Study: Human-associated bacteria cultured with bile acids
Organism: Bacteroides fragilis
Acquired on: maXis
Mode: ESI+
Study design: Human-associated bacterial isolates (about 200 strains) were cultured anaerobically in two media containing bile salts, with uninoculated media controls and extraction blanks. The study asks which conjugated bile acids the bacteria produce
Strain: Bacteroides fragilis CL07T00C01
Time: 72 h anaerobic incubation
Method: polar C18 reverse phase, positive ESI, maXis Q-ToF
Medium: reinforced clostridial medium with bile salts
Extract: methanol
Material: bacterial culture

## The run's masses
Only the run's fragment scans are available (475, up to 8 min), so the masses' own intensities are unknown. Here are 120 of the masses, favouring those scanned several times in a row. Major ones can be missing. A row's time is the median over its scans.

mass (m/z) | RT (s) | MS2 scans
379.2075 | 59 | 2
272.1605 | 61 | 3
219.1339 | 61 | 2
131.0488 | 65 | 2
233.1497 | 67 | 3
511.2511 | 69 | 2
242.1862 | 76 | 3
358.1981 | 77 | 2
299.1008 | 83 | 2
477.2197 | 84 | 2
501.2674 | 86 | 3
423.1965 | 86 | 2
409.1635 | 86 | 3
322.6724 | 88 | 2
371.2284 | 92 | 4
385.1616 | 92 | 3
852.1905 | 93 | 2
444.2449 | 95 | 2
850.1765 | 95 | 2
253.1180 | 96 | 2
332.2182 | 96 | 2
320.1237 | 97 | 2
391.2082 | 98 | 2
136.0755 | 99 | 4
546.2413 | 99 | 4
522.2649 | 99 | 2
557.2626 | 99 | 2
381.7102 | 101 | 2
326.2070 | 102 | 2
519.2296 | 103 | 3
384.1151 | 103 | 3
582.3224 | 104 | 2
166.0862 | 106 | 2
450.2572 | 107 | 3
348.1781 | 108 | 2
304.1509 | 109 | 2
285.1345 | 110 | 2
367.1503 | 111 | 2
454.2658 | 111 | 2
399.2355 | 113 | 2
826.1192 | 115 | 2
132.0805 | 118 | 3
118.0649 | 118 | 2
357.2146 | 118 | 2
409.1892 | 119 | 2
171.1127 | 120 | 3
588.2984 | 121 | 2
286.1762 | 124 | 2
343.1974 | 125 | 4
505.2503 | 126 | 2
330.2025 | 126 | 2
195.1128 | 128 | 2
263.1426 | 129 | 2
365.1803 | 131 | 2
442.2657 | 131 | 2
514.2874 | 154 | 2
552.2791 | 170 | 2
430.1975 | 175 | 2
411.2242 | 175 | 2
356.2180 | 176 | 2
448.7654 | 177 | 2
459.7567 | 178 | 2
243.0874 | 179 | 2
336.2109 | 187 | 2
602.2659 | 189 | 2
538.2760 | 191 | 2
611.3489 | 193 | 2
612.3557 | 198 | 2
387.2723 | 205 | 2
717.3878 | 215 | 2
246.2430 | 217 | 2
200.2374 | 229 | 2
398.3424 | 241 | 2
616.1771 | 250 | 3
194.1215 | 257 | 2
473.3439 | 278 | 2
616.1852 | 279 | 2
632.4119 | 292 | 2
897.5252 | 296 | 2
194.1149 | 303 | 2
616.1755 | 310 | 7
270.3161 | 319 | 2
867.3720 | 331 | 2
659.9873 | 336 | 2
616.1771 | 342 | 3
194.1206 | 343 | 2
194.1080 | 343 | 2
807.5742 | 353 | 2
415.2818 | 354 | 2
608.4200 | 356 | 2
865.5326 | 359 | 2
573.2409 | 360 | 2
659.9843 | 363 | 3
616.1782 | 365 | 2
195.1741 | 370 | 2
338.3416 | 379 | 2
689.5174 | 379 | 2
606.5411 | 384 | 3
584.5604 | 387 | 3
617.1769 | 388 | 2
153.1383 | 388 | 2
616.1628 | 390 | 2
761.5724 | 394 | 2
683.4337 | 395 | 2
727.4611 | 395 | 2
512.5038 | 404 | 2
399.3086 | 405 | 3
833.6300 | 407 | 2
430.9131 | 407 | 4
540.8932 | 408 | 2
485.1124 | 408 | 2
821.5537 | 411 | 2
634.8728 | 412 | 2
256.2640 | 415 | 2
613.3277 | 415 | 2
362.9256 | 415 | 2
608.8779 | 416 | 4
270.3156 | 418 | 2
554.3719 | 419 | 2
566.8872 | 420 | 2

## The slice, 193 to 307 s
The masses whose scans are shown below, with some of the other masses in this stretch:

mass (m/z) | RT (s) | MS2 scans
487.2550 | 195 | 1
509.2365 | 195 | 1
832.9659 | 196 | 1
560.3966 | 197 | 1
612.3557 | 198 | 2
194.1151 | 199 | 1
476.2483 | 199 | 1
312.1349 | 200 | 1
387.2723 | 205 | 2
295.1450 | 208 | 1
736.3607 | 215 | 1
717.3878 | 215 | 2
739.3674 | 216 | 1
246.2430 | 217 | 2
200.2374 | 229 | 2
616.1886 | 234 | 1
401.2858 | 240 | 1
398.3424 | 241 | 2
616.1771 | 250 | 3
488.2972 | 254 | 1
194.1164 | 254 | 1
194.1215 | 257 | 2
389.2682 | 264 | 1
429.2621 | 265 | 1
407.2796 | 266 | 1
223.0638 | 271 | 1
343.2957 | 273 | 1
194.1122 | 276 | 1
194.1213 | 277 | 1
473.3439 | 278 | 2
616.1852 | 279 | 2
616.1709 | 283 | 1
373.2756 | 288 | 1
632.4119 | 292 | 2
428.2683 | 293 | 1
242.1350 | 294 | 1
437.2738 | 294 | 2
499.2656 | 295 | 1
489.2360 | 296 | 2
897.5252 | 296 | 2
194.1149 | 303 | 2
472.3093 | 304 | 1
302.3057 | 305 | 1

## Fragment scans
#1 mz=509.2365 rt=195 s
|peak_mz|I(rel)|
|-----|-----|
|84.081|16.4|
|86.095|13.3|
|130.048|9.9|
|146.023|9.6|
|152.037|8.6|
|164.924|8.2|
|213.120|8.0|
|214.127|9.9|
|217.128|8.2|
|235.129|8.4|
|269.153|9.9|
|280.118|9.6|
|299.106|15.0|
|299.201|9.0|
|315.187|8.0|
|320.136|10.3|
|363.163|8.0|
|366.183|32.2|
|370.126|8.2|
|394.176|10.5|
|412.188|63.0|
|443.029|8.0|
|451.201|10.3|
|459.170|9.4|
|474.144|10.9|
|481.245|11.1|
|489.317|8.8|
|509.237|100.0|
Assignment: Ion formula probably C25H34N4NaO6+. Another ion of the same compound would help confirm this.
Fragment ions:
509.237 = C25H34N4NaO6+ precursor
412.188 = C22H26N3O5+ loss of C3H8NNaO
363.163 = C15H24N4NaO5+
320.136 = C17H19N3NaO2+
315.187 = C22H23N2+
299.201 = C20H27O2+
299.106 = C19H16NaO2+
280.118 = C14H18NO5+
269.153 = C18H21O2+
130.048 = C3H9NNaO3+
84.081 = C5H10N+

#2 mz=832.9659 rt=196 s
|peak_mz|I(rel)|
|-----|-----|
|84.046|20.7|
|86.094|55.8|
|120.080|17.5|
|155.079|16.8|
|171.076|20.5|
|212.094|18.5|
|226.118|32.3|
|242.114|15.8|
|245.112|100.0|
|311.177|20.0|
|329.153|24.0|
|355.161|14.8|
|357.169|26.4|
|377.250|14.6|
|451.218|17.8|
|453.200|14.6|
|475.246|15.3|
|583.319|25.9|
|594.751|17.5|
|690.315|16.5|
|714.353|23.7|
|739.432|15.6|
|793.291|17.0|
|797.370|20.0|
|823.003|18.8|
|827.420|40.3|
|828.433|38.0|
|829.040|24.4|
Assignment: By mass alone: 171.076 C7H11N2O3+, 120.080 C8H10N+.

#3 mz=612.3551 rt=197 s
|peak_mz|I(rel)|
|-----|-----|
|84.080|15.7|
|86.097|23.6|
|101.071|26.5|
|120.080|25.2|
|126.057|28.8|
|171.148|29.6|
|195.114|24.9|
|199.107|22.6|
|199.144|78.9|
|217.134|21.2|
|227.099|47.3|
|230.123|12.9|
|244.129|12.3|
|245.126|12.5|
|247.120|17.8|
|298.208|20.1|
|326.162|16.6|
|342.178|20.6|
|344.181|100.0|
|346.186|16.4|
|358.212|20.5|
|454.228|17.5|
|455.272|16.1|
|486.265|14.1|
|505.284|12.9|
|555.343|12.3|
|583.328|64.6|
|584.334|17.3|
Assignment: By mass alone: 120.080 C8H10N+, 101.071 C4H9N2O+, 86.097 C5H12N+, 84.080 C5H10N+.

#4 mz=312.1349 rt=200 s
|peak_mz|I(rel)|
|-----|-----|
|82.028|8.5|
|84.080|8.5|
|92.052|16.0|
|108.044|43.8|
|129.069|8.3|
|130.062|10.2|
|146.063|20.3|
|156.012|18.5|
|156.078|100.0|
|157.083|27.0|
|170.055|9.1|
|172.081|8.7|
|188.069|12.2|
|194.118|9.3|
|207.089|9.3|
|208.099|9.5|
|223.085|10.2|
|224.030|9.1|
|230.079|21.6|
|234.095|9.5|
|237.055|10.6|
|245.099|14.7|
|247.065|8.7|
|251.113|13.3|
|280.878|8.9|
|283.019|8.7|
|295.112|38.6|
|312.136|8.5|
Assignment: Ion C17H18N3O3+, likely [M+H]+ of C17H17N3O3; structure open.

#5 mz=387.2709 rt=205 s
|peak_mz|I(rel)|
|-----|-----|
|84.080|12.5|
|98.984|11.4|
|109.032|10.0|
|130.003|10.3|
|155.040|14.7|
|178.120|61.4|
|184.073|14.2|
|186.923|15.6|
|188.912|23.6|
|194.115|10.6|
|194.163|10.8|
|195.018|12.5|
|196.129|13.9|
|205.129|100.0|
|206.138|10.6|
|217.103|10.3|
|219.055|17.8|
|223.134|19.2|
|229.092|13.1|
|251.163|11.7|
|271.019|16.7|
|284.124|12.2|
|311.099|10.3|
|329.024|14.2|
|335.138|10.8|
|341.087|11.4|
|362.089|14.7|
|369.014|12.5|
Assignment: Ion formula probably C20H36N4NaO2+. This scan alone may not settle the call.

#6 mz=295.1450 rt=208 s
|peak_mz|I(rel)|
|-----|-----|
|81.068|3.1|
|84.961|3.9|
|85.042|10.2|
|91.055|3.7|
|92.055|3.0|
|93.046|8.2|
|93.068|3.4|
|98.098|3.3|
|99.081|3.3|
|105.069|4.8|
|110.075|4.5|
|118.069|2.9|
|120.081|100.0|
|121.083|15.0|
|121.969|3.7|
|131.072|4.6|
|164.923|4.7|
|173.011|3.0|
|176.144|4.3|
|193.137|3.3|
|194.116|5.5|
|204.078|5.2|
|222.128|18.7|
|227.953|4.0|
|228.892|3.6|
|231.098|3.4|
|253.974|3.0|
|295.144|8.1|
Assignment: Ion C18H19N2O2+, likely [M+H]+ of C18H18N2O2; structure open.
Fragment ions:
295.144 = C18H19N2O2+ precursor
222.128 = C16H16N+ loss of C2H3NO2
120.081 = C8H10N+
105.069 = C8H9+

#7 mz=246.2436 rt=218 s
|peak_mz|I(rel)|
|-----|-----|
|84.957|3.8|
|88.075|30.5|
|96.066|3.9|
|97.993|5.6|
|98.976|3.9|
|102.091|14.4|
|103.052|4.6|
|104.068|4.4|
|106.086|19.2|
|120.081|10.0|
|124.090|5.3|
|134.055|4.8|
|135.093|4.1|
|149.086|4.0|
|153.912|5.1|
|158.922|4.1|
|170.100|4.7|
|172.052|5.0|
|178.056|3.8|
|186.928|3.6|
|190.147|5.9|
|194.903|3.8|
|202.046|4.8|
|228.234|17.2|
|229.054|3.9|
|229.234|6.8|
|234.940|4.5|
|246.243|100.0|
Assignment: Ion formula probably C14H32NO2+.

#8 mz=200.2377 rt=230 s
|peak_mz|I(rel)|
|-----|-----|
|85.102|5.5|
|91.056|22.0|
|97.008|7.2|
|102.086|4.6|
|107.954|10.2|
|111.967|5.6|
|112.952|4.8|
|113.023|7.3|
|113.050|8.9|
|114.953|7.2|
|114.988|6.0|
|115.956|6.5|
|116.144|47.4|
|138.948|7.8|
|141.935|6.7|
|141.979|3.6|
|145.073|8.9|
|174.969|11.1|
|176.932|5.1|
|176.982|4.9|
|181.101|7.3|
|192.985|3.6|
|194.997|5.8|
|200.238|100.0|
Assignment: Ion formula probably C13H30N+.

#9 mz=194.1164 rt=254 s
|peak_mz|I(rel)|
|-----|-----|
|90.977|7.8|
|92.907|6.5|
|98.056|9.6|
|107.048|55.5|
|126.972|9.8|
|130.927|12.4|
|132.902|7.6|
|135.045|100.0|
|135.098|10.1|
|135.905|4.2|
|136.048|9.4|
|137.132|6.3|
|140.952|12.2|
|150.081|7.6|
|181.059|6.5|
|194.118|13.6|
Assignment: Ion formula probably C11H16NO2+. This scan alone may not settle the call.
Chance of each structure:
(4-carboxyphenyl)methyl-trimethylazanium, C[N+](C)(C)Cc1ccc(C(=O)O)cc1 as [M]+: 0.11
2-phenyl-2-(trimethylazaniumyl)acetate, C[N+](C)(C)C(C(=O)[O-])c1ccccc1 as [M+H]+: 0.03
C[N+](C)(C)CC(=O)c1ccc(O)cc1 as [M]+ (in silico): 0.03
something else: 0.83
Fragment ions:
194.118 = C11H16NO2+ precursor
135.045 = C8H7O2+ loss of C3H9N

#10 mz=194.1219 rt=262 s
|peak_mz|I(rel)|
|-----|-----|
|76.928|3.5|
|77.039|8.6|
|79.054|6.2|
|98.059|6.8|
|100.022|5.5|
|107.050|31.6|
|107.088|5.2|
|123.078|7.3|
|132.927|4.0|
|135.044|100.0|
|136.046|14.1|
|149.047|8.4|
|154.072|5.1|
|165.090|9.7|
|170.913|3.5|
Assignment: No annotation.

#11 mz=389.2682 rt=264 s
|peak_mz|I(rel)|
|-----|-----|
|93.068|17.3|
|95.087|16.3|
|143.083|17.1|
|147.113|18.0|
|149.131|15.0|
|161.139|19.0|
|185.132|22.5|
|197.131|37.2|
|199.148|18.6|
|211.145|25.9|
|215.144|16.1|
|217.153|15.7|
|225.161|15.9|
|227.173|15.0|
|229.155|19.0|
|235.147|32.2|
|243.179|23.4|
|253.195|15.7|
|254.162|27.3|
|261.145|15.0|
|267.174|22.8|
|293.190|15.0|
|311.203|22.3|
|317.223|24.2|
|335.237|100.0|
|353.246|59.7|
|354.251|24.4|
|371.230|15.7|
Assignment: Ion C24H37O4+, likely [M+H]+ of C24H36O4; structure open. Much of the strong signal is not assigned to this ion.

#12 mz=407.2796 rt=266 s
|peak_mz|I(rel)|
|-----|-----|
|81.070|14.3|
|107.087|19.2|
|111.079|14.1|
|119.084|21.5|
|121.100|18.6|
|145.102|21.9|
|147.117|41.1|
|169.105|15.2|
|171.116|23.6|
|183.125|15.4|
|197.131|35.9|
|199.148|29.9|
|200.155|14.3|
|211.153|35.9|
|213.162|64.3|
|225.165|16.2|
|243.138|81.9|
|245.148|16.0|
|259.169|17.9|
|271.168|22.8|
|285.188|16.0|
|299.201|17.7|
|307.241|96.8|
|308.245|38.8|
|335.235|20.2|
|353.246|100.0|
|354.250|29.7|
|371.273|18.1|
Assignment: Ion formula C24H39O5+; adduct and structure open. This scan alone may not settle the call.

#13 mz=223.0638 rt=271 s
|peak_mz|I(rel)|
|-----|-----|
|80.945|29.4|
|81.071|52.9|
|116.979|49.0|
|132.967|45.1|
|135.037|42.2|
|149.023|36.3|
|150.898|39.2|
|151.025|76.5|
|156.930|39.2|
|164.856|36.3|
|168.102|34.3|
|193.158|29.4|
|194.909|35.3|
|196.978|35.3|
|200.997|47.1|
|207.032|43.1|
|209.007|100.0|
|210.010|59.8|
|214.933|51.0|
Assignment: Ion formula probably C9H19S3+. This scan alone may not settle the call. Much of the strong signal is not assigned to this ion.

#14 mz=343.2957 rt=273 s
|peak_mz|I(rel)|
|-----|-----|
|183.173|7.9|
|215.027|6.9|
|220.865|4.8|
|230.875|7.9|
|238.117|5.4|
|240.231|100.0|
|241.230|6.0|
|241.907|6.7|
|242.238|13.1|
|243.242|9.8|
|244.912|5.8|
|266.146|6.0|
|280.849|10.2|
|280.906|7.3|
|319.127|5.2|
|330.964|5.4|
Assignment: Ion formula probably C19H39N2O3+.

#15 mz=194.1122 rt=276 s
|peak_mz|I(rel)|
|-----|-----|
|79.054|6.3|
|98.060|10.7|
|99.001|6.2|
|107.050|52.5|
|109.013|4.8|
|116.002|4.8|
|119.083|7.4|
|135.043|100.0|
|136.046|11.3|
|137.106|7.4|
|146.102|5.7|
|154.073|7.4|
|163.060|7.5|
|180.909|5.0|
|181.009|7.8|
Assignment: Unassigned.

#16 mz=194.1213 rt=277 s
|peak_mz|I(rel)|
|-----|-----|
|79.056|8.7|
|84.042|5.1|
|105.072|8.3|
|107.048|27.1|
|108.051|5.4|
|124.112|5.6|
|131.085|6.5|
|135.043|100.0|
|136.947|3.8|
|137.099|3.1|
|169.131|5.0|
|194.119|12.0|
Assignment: Unknown.

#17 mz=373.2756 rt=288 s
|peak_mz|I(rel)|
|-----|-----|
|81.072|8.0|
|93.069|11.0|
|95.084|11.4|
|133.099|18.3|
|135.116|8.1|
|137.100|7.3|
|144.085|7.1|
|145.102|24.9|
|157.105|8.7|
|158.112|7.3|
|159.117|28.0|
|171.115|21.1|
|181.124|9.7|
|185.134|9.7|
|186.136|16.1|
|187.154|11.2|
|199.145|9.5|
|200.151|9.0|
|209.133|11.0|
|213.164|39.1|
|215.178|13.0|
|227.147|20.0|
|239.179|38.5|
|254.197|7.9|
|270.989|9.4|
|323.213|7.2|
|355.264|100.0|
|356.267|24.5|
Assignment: Ion formula probably C24H37O3+. Class: Steroids and steroid derivatives.
Fragment ions:
355.264 = C24H35O2+ loss of H2O
239.179 = C18H23+
215.178 = C16H23+
213.164 = C16H21+
159.117 = C12H15+
145.102 = C11H13+
135.116 = C10H15+
93.069 = C7H9+

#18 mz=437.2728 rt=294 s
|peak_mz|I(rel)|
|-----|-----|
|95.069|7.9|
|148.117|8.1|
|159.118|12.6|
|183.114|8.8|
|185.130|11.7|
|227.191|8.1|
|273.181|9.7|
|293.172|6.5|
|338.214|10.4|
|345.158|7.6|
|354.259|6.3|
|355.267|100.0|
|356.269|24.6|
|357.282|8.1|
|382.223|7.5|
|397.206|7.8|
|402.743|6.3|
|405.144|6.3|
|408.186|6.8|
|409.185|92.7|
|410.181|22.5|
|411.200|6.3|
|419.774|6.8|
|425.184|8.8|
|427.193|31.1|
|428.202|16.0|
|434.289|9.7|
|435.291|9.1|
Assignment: Ion formula probably C25H41O4S+. This scan alone may not settle the call. Much of the strong signal is not assigned to this ion.

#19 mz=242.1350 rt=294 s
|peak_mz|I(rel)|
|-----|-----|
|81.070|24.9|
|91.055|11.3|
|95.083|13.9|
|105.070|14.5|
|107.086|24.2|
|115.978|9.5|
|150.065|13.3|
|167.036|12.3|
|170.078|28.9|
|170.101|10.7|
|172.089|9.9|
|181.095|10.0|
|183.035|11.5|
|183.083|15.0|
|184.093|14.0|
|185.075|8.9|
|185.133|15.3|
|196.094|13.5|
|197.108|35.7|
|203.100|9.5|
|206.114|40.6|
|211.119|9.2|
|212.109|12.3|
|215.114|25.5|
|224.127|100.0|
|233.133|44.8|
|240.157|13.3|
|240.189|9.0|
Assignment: Precursor loses 2 H2O to 206.114.

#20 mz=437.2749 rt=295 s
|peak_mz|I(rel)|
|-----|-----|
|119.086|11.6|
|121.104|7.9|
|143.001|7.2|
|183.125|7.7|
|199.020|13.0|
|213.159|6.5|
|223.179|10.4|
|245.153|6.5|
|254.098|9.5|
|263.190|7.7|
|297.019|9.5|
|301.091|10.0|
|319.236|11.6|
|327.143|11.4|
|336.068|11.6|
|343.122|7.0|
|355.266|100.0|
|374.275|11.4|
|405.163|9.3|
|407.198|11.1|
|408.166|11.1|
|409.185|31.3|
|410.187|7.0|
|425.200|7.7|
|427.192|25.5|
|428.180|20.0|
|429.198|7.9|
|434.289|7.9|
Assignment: Ion formula probably C25H41O4S+. This scan alone may not settle the call. Much of the strong signal is not assigned to this ion.

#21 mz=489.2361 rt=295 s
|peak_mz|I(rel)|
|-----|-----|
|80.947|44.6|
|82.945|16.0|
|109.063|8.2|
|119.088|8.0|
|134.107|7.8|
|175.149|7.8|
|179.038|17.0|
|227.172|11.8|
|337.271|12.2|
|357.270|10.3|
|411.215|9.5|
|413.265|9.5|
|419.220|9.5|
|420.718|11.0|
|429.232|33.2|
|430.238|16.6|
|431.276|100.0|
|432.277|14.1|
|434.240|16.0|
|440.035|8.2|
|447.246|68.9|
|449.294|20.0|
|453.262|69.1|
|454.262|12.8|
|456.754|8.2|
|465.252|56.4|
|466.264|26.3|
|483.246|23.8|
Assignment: No annotation.

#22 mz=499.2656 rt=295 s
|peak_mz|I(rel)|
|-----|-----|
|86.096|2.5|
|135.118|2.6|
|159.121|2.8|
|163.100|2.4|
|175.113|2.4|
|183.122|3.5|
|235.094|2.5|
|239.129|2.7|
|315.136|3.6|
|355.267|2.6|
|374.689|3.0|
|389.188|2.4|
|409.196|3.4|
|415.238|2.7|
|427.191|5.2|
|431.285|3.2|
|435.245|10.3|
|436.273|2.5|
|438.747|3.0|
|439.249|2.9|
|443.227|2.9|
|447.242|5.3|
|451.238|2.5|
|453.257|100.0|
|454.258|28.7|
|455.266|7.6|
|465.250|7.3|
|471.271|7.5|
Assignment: Ion formula probably C27H40NaO7+. This scan alone may not settle the call.

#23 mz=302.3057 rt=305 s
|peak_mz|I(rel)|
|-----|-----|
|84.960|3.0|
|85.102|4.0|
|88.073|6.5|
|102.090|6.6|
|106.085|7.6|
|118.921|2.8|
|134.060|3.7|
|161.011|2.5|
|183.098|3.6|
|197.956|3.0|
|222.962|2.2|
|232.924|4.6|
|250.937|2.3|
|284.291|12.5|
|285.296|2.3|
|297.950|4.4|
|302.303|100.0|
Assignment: Ion formula C18H40NO2+; adduct and structure open.

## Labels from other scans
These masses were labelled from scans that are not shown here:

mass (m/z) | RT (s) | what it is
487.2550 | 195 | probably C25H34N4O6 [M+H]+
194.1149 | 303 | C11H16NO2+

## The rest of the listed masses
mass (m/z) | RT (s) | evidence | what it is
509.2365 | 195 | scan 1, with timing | probably [M+Na]+ of the molecule that gives 487.2550 (C25H34N4O6)
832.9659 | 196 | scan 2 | unassigned
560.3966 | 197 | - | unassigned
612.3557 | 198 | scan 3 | unassigned
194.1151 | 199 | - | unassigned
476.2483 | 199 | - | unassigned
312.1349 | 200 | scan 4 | probably C17H17N3O3 [M+H]+
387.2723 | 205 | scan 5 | tentatively C20H36N4NaO2+
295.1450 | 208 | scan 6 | probably C18H18N2O2 [M+H]+
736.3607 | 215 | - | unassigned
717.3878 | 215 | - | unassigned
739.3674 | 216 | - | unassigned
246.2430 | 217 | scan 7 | tentatively C14H32NO2+
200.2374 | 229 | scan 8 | tentatively C13H30N+
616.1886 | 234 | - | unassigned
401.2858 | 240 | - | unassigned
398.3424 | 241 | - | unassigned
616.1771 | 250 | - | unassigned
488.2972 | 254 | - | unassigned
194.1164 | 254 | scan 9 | tentatively C11H16NO2+
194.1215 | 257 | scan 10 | unassigned
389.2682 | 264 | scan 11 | probably C24H36O4 [M+H]+ (the spectrum may be mixed)
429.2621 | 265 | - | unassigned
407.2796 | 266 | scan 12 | probably C24H39O5+
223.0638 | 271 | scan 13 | tentatively C9H19S3+ (the spectrum may be mixed)
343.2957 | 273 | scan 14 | tentatively C19H39N2O3+
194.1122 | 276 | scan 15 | unassigned
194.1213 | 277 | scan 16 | unassigned
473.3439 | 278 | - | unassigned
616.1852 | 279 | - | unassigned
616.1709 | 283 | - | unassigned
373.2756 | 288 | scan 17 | tentatively C24H37O3+
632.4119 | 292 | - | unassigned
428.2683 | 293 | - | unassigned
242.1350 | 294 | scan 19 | unassigned
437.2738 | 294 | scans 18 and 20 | tentatively C25H41O4S+ (the spectrum may be mixed)
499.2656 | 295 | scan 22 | tentatively C27H40NaO7+
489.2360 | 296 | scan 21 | unassigned
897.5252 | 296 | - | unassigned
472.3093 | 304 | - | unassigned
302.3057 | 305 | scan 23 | probably C18H40NO2+

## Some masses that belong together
- At 195 s, 2 masses probably come from one molecule, C25H34N4O6: 487.2550 [M+H]+ and 509.2365 [M+Na]+.